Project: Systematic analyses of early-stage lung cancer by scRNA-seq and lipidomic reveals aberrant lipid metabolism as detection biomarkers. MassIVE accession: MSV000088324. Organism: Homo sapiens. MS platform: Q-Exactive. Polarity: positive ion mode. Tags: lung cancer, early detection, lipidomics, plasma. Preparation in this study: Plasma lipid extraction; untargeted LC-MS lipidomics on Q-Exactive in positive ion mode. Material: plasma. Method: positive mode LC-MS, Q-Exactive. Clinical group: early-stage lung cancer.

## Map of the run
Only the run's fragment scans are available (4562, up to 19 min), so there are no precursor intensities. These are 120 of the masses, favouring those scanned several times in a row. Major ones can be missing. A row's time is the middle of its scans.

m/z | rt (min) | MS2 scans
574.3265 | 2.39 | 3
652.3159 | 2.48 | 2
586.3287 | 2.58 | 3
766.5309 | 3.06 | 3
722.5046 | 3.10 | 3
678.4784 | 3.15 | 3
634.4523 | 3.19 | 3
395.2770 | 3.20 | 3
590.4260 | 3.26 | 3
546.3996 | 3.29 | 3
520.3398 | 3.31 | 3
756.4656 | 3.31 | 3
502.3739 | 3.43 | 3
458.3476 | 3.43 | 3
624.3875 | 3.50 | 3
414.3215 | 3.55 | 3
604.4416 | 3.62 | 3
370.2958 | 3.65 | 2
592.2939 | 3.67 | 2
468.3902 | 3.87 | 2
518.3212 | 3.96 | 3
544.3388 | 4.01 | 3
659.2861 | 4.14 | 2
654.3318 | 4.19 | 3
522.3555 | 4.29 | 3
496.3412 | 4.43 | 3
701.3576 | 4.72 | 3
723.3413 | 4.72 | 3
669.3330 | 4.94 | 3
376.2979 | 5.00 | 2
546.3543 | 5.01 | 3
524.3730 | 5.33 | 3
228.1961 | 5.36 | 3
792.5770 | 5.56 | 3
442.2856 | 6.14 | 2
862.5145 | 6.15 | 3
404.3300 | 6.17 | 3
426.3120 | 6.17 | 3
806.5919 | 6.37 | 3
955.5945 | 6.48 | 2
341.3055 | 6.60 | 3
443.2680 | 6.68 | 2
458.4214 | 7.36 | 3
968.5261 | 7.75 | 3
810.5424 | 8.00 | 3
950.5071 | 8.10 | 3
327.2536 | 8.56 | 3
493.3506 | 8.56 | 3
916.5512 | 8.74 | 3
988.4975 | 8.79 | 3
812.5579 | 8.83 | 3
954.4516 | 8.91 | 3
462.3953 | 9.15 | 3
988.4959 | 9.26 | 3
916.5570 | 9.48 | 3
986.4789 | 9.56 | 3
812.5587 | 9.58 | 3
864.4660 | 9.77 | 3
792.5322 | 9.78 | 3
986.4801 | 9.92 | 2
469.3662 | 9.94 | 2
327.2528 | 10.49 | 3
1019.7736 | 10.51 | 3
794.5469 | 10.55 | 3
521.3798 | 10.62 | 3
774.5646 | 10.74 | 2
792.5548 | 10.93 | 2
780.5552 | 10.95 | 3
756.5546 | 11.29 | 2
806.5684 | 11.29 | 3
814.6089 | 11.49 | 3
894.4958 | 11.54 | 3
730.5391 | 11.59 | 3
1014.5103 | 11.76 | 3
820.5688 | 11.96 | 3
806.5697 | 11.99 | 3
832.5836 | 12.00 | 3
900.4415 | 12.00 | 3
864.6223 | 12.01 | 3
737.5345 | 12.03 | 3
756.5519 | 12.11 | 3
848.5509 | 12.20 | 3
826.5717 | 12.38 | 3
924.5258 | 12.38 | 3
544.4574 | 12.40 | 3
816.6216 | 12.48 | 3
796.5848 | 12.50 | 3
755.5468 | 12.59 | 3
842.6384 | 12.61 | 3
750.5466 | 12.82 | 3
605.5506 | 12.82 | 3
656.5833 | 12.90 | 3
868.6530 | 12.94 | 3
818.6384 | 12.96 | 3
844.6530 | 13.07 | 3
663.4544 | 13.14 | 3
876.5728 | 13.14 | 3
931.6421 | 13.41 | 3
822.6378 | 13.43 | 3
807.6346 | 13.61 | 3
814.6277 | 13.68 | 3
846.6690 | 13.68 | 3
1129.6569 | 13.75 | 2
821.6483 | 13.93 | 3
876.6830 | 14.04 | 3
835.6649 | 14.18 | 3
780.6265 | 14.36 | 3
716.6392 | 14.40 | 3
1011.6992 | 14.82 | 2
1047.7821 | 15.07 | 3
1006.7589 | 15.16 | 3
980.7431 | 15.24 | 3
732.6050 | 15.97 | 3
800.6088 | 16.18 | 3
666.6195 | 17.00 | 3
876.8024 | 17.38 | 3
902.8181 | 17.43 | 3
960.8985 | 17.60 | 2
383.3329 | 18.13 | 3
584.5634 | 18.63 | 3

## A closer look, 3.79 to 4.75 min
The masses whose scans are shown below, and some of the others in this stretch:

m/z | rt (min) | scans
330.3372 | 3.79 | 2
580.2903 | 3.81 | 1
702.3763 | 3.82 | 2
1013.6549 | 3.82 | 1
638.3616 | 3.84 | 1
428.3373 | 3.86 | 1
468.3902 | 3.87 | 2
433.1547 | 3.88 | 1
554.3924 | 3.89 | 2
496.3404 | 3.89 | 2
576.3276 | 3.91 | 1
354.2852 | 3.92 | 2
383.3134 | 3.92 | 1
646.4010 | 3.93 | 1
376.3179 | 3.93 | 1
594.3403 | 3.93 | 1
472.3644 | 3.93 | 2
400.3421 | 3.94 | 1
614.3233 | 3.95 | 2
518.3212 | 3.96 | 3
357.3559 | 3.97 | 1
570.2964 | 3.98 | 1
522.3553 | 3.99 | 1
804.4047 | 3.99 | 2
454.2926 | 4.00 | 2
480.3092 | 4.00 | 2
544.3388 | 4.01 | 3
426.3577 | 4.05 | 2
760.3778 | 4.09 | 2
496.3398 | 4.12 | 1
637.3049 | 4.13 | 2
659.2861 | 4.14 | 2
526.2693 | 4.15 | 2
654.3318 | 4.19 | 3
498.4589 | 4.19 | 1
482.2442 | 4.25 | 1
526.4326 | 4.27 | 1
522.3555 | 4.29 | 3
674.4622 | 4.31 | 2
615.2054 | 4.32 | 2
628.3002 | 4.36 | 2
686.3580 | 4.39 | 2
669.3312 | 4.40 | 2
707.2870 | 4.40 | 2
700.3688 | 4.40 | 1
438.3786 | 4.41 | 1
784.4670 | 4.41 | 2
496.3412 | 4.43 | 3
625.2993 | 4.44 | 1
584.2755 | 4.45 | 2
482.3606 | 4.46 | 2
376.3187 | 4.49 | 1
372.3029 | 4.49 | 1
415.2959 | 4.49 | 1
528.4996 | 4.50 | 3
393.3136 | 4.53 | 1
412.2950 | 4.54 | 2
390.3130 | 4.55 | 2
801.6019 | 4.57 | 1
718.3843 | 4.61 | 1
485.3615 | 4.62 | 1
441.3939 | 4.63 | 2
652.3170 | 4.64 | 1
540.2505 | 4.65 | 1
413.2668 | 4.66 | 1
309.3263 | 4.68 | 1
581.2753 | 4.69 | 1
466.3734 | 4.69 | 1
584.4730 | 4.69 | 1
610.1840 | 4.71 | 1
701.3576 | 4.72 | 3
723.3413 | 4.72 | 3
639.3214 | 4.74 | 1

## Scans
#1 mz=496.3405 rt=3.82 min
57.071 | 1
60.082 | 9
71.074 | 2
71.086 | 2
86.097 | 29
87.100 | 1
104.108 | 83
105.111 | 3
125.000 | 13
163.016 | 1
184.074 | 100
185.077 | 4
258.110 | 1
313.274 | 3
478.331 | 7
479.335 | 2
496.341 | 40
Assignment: LPC 16:0, C24H50NO7P, [M+H]+; lysophosphatidylcholine by its class-specific fragments.
Fragment ions:
60.082: C3H10N+
86.097: C5H12N+
104.108: C5H14NO+
125.000: C2H6O4P+
184.074: C5H15NO4P+
478.331: C24H49NO6P+
496.341: precursor

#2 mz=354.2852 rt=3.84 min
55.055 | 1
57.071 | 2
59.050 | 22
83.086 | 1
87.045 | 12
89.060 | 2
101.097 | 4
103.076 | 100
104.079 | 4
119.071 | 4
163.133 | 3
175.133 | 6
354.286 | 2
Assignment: C17H40NO6+; most likely C17H36O6 as [M+NH4]+. No structure assigned. Likely class: Organooxygen compounds.
Fragment ions:
59.050: C3H7O+
87.045: C4H7O2+
101.097: C6H13O+
103.076: C5H11O2+
175.133: C9H19O3+
354.286: precursor
Structure candidates for C17H36O6 [M+NH4]+, most likely first:
CCCCOCCOCCOCOCCOCCOCCCC 0.42
other 0.58

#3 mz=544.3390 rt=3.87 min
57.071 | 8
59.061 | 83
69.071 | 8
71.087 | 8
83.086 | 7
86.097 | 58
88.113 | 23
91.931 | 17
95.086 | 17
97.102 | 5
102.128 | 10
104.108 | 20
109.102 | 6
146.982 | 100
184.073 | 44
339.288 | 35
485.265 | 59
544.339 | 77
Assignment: C26H52NNaO7P+; most likely C26H52NO7P as [M+Na]+. No structure assigned. Likely class: Glycerophospholipids.
Fragment ions:
57.071: C4H9+
69.071: C5H9+
71.087: C5H11+
83.086: C6H11+
86.097: C5H12N+
88.113: C5H14N+
95.086: C7H11+
97.102: C7H13+
102.128: C6H16N+
104.108: C5H14NO+
109.102: C8H13+
146.982: C2H5NaO4P+
485.265: C23H43NaO7P+
544.339: precursor

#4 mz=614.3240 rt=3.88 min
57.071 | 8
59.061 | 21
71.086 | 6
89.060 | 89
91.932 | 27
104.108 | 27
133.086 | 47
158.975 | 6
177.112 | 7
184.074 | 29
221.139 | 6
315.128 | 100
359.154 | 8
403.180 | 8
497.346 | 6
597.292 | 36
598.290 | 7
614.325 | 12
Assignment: Fragments with one fitting formula: 104.108 C5H14NO+, 89.060 C4H9O2+, 71.086 C5H11+, 59.061 C2H7N2+, 57.071 C4H9+.

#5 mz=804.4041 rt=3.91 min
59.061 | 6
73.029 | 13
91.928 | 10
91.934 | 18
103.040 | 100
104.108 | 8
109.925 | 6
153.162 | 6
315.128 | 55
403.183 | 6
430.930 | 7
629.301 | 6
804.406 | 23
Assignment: Fragments with one fitting formula: 104.108 C5H14NO+, 103.040 C4H7O3+, 73.029 C3H5O2+, 59.061 C2H7N2+.

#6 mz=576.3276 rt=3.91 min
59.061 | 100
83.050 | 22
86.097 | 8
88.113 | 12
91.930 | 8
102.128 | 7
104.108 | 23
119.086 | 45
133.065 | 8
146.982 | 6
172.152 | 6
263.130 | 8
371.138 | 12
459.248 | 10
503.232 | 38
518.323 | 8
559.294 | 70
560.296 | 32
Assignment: Fragments with one fitting formula: 104.108 C5H14NO+, 102.128 C6H16N+, 88.113 C5H14N+, 86.097 C5H12N+, 59.061 C2H7N2+.

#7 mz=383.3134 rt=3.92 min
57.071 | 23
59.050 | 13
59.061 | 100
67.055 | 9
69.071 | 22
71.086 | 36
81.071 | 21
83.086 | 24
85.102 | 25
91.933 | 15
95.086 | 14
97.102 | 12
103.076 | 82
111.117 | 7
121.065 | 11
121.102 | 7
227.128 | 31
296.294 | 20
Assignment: Fragments with one fitting formula: 121.102 C9H13+, 111.117 C8H15+, 97.102 C7H13+, 95.086 C7H11+, 85.102 C6H13+, 83.086 C6H11+, 81.071 C6H9+, 71.086 C5H11+, 69.071 C5H9+, 67.055 C5H7+, 59.061 C2H7N2+, 59.050 C3H7O+, 57.071 C4H9+.

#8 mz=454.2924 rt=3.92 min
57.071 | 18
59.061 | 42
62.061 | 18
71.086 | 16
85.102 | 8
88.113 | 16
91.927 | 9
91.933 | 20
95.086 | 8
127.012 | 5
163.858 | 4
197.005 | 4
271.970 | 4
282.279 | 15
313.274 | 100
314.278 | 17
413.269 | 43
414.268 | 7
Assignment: Level 3: LPE 16:0 | C21H44NO7P | [M+H]+. The spectrum gives chain length, not branching or attachment site.
Fragment ions:
57.071: C4H9+
62.061: C2H8NO+
71.086: C5H11+
85.102: C6H13+
88.113: C5H14N+
95.086: C7H11+
282.279: C18H36NO+
313.274: C19H37O3+
413.269: C19H42O7P+

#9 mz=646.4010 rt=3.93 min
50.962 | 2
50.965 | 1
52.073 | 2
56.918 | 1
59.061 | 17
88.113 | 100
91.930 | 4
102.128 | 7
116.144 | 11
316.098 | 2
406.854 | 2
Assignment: Fragments with one fitting formula: 116.144 C7H18N+, 102.128 C6H16N+, 88.113 C5H14N+, 59.061 C2H7N2+.

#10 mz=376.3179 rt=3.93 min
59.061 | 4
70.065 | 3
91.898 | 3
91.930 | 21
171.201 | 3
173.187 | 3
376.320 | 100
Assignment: Tentative composition C22H43NNaO2+. This ion alone may not settle the call.

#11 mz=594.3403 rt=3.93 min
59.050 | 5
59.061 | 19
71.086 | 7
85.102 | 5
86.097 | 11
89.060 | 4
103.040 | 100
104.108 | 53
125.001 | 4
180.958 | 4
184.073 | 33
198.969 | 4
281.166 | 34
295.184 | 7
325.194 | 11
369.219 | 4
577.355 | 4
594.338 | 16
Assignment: Fragments with one fitting formula: 104.108 C5H14NO+, 103.040 C4H7O3+, 86.097 C5H12N+, 71.086 C5H11+, 59.061 C2H7N2+.

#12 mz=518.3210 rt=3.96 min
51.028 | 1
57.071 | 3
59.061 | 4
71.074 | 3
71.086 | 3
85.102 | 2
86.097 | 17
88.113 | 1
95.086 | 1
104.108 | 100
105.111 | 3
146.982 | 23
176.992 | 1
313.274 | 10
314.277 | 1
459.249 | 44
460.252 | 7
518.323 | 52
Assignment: Appears at about the same time as scan 1, and the two masses fit one molecule, C24H50NO7P, as [M+H]+ there and [M+Na]+ here. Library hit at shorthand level: LPC 16:0 | C24H50NO7P | [M+Na]+. Branching and the place of the chain on the backbone are not determined. Compound class: lysophosphatidylcholine.
Fragment ions:
57.071: C4H9+
71.086: C5H11+
86.097: C5H12N+
95.086: C7H11+
104.108: C5H14NO+
146.982: C2H5NaO4P+
313.274: C19H37O3+
459.249: C21H41NaO7P+
518.323: precursor

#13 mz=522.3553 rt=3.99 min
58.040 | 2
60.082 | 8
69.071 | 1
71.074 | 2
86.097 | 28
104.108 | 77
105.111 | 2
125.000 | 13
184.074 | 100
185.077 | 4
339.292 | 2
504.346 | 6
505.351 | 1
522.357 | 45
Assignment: Comes out with scan 3, and the two masses fit one molecule, C26H52NO7P, as [M+Na]+ there and [M+H]+ here. LPC 18:1, C26H52NO7P, [M+H]+; lysophosphatidylcholine by its class-specific fragments.
Fragment ions:
60.082: C3H10N+
86.097: C5H12N+
104.108: C5H14NO+
125.000: C2H6O4P+
184.074: C5H15NO4P+
504.346: C26H51NO6P+
522.357: precursor

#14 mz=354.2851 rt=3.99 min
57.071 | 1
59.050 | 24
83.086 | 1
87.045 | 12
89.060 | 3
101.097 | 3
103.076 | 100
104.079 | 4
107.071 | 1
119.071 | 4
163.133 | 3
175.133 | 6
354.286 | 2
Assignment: C17H40NO6+; most likely C17H36O6 as [M+NH4]+. No structure assigned. Likely class: Organooxygen compounds.
Fragment ions:
59.050: C3H7O+
87.045: C4H7O2+
103.076: C5H11O2+
175.133: C9H19O3+
354.286: precursor
Structure candidates for C17H36O6 [M+NH4]+, most likely first:
CCCCOCCOCCOCOCCOCCOCCCC 0.42
other 0.58

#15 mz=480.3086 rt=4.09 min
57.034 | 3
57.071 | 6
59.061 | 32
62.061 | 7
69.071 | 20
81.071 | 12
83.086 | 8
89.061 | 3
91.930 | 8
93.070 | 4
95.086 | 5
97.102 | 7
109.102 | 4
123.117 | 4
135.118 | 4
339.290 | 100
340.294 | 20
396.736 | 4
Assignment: Lipid: LPE 18:1 (C23H46NO7P, [M+H]+).
Fragment ions:
57.071: C4H9+
62.061: C2H8NO+
69.071: C5H9+
81.071: C6H9+
83.086: C6H11+
95.086: C7H11+
97.102: C7H13+
123.117: C9H15+
135.118: C10H15+
339.290: C21H39O3+

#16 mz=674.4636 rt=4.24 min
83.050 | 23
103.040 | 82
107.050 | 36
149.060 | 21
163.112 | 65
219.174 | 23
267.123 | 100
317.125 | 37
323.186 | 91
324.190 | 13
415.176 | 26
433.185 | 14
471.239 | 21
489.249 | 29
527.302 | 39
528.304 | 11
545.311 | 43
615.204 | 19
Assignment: C39H64NO8+; most likely C39H60O8 as [M+NH4]+. No structure assigned.
Fragment ions:
83.050: C5H7O+
103.040: C4H7O3+
107.050: C7H7O+
149.060: C9H9O2+
163.112: C11H15O+
219.174: C15H23O+
267.123: C14H19O5+
317.125: C14H21O8+
323.186: C18H27O5+
433.185: C23H29O8+
489.249: C27H37O8+
545.311: C31H45O8+
Structure candidates for C39H60O8 [M+NH4]+, most likely first:
CC(C)(C)c1cc(CCC(=O)OCC(CO)(CO)COC(=O)CCc2cc(C(C)(C)C)c(O)c(C(C)(C)C)c2)cc(C(C)(C)C)c1O 0.48
other 0.52

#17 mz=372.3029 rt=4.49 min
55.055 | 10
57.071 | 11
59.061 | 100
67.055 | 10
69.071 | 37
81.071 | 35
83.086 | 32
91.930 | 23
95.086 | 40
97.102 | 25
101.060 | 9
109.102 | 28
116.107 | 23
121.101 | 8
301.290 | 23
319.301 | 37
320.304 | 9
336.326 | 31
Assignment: Mass differences fit HCl to 336.326. Fragments with one fitting formula: 109.102 C8H13+, 97.102 C7H13+, 95.086 C7H11+, 83.086 C6H11+, 81.071 C6H9+, 69.071 C5H9+, 67.055 C5H7+, 59.061 C2H7N2+, 57.071 C4H9+, 55.055 C4H7+.

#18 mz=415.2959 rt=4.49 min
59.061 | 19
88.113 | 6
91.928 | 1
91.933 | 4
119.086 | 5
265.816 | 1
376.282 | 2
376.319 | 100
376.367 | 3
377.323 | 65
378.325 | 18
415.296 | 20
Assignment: Fragments with one fitting formula: 88.113 C5H14N+, 59.061 C2H7N2+.

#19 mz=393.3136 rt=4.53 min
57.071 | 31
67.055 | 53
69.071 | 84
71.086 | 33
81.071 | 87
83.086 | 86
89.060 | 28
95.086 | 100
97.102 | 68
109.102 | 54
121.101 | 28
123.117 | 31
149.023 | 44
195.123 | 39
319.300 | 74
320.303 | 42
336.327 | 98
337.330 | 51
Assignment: Fragments with one fitting formula: 109.102 C8H13+, 97.102 C7H13+, 95.086 C7H11+, 89.060 C4H9O2+, 83.086 C6H11+, 81.071 C6H9+, 71.086 C5H11+, 69.071 C5H9+, 67.055 C5H7+, 57.071 C4H9+.

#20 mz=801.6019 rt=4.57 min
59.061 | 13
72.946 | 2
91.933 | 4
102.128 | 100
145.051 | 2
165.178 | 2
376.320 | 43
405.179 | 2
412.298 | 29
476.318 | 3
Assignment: Fragments with one fitting formula: 102.128 C6H16N+, 59.061 C2H7N2+.

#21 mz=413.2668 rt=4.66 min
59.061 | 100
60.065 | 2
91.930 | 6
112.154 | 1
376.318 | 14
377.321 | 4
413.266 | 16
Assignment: Composition C24H38NaO4+; not identified further. A better scan would help confirm this. Much of the strong signal is not assigned to this ion.

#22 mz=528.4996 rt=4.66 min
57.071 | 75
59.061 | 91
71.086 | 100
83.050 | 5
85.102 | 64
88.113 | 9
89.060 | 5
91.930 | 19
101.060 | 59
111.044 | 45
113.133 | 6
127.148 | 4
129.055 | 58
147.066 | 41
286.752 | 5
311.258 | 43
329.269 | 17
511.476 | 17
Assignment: C32H66NO4+; most likely C32H62O4 as [M+NH4]+. No structure assigned. Likely class: Fatty Acyls.
Fragment ions:
57.071: C4H9+
71.086: C5H11+
83.050: C5H7O+
85.102: C6H13+
101.060: C5H9O2+
111.044: C6H7O2+
113.133: C8H17+
127.148: C9H19+
129.055: C6H9O3+
147.066: C6H11O4+
329.269: C19H37O4+
511.476: C32H63O4+
Structure candidates for C32H62O4 [M+NH4]+, most likely first:
bis(11-methyldodecyl) hexanedioate, CC(C)CCCCCCCCCCOC(=O)CCCCC(=O)OCCCCCCCCCCC(C)C 0.16
ditridecyl hexanedioate, CCCCCCCCCCCCCOC(=O)CCCCC(=O)OCCCCCCCCCCCCC 0.12
other 0.72

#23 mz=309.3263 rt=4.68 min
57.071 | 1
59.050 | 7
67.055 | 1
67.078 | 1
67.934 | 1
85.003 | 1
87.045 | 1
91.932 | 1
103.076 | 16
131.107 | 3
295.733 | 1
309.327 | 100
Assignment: Fragments with one fitting formula: 87.045 C4H7O2+, 59.050 C3H7O+.

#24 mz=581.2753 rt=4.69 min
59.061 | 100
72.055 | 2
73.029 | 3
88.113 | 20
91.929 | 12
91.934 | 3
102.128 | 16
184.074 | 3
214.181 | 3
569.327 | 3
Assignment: Fragments with one fitting formula: 102.128 C6H16N+, 88.113 C5H14N+, 59.061 C2H7N2+.

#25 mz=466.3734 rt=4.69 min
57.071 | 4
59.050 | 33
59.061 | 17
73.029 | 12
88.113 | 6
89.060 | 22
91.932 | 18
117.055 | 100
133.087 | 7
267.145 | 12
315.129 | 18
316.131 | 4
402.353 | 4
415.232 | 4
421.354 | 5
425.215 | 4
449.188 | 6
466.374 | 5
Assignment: [M+NH4]+ of C24H48O7; a weak lead is CCCCCCCCCCCCCOCCOCCOCCOCCOCC(=O)OC or something close to it. Likely class: Carboxylic acids and derivatives.
Fragment ions:
59.050: C3H7O+
73.029: C3H5O2+
117.055: C5H9O3+
267.145: C11H23O7+
421.354: C23H49O6+
466.374: precursor

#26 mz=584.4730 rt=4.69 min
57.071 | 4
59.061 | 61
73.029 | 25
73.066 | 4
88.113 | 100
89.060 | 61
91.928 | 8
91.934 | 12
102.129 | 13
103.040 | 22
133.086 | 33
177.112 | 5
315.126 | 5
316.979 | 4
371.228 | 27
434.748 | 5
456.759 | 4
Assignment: Composition C30H66NO9+; not identified further. A better scan would help confirm this.
Fragment ions:
57.071: C4H9+
73.029: C3H5O2+
73.066: C4H9O+
89.060: C4H9O2+
103.040: C4H7O3+
133.086: C6H13O3+
177.112: C8H17O4+
371.228: C16H35O9+

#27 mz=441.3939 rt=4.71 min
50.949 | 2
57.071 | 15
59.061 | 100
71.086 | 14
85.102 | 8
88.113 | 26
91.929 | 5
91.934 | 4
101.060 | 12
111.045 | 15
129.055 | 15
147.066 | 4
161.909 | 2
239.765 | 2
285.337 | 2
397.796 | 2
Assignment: Tentative composition C27H53O4+. A better scan would help confirm this. Much of the strong signal is not assigned to this ion.

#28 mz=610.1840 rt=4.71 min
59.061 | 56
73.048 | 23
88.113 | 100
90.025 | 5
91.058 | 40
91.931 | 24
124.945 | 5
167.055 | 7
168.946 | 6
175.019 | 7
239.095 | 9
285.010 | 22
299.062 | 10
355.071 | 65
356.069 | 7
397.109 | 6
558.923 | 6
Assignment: Likely siloxane background ion. A better scan would help confirm this.

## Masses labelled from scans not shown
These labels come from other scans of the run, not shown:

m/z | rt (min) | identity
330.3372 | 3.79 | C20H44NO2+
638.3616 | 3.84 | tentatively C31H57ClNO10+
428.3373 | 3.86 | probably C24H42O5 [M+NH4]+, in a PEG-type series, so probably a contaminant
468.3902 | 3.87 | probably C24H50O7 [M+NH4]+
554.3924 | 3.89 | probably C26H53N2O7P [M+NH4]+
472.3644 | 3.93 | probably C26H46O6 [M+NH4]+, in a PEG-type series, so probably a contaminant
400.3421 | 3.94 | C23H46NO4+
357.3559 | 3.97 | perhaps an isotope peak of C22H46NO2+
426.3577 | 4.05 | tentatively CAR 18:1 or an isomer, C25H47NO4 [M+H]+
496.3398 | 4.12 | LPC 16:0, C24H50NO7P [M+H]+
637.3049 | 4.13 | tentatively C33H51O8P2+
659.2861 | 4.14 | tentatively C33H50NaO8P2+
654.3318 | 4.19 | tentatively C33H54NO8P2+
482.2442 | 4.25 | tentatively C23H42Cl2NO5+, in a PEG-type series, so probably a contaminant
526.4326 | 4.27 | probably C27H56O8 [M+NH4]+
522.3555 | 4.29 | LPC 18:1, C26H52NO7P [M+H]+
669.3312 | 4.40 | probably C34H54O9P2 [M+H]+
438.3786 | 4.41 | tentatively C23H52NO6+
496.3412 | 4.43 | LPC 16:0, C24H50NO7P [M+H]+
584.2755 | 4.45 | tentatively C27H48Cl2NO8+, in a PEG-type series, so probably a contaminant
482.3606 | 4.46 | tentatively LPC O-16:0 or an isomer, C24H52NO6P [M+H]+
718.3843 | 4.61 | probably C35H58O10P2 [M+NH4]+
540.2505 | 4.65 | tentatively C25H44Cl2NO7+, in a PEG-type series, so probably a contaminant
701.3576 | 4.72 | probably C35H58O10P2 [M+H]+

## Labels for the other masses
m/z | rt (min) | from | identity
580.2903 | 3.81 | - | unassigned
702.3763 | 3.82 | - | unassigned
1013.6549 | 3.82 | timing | probably [2M+Na]+ of the molecule that gives 496.3404 (LPC 16:0)
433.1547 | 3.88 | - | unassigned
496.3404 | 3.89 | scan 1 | LPC 16:0, C24H50NO7P [M+H]+
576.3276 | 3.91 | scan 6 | unassigned
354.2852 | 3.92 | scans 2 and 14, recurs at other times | probably C17H36O6 [M+NH4]+ (perhaps background, or a peak's tail)
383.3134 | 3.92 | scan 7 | unassigned
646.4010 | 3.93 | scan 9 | unassigned
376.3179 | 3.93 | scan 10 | tentatively C22H43NNaO2+
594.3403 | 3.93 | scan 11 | unassigned
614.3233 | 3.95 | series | probably a PEG-type polymer or detergent, in a series 44.026 Da apart in neutral mass
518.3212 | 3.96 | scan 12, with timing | probably [M+Na]+ of the molecule that gives 496.3404 (LPC 16:0)
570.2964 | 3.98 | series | probably a PEG-type polymer or detergent, in a series 44.026 Da apart in neutral mass
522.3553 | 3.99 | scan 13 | LPC 18:1, C26H52NO7P [M+H]+
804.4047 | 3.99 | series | probably a PEG-type polymer or detergent, in a series 44.026 Da apart in neutral mass
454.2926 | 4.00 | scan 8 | LPE 16:0, C21H44NO7P [M+H]+
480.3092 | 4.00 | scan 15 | LPE 18:1, C23H46NO7P [M+H]+
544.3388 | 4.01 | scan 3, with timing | probably [M+Na]+ of the molecule that gives 522.3553 (LPC 18:1)
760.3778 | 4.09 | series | probably a PEG-type polymer or detergent, in a series 44.026 Da apart in neutral mass
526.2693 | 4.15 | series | probably a PEG-type polymer or detergent, in a series 44.026 Da apart in neutral mass
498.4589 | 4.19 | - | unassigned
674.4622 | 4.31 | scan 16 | probably C39H60O8 [M+NH4]+
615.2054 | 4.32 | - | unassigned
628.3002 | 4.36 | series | probably a PEG-type polymer or detergent, in a series 44.026 Da apart in neutral mass
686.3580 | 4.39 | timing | probably [M+NH4]+ of the molecule that gives 669.3312 (C34H54O9P2)
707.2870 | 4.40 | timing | probably [M+K]+ of the molecule that gives 669.3312 (C34H54O9P2)
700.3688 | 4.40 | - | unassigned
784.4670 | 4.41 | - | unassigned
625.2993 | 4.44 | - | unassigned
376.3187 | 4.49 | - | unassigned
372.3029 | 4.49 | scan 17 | unassigned
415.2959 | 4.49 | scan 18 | unassigned
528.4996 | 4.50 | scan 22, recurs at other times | probably C32H62O4 [M+NH4]+ (perhaps background, or a peak's tail)
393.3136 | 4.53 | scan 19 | unassigned
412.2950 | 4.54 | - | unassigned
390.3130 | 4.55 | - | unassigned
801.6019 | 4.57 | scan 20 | unassigned
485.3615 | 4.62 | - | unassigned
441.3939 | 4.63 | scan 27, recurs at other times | tentatively C27H53O4+ (the spectrum may be mixed) (perhaps background, or a peak's tail)
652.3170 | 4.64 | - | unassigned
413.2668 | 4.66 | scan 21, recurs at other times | probably C24H38NaO4+ (the spectrum may be mixed) (perhaps background, or a peak's tail)
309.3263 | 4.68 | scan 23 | unassigned
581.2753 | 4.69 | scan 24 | unassigned
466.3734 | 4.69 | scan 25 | tentatively CCCCCCCCCCCCCOCCOCCOCCOCCOCC(=O)OC or an isomer, C24H48O7 [M+NH4]+, usually a lab contaminant
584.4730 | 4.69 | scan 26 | probably C30H66NO9+
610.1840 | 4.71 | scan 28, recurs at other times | probably a siloxane background ion (perhaps background, or a peak's tail)
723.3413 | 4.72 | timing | probably [M+Na]+ of the molecule that gives 701.3576 (C35H58O10P2)
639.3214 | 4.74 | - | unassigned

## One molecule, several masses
- At 3.89 min, 3 masses probably come from one molecule, LPC 16:0 (C24H50NO7P): 496.3404 [M+H]+, 518.3212 [M+Na]+ and 1013.6549 [2M+Na]+.
- At 3.99 min, 2 masses probably come from one molecule, LPC 18:1 (C26H52NO7P): 522.3553 [M+H]+ and 544.3388 [M+Na]+.
- At 4.40 min, 3 masses probably come from one molecule, C34H54O9P2: 669.3312 [M+H]+, 686.3580 [M+NH4]+ and 707.2870 [M+K]+.
- At 4.72 min, 2 masses probably come from one molecule, C35H58O10P2: 701.3576 [M+H]+ and 723.3413 [M+Na]+.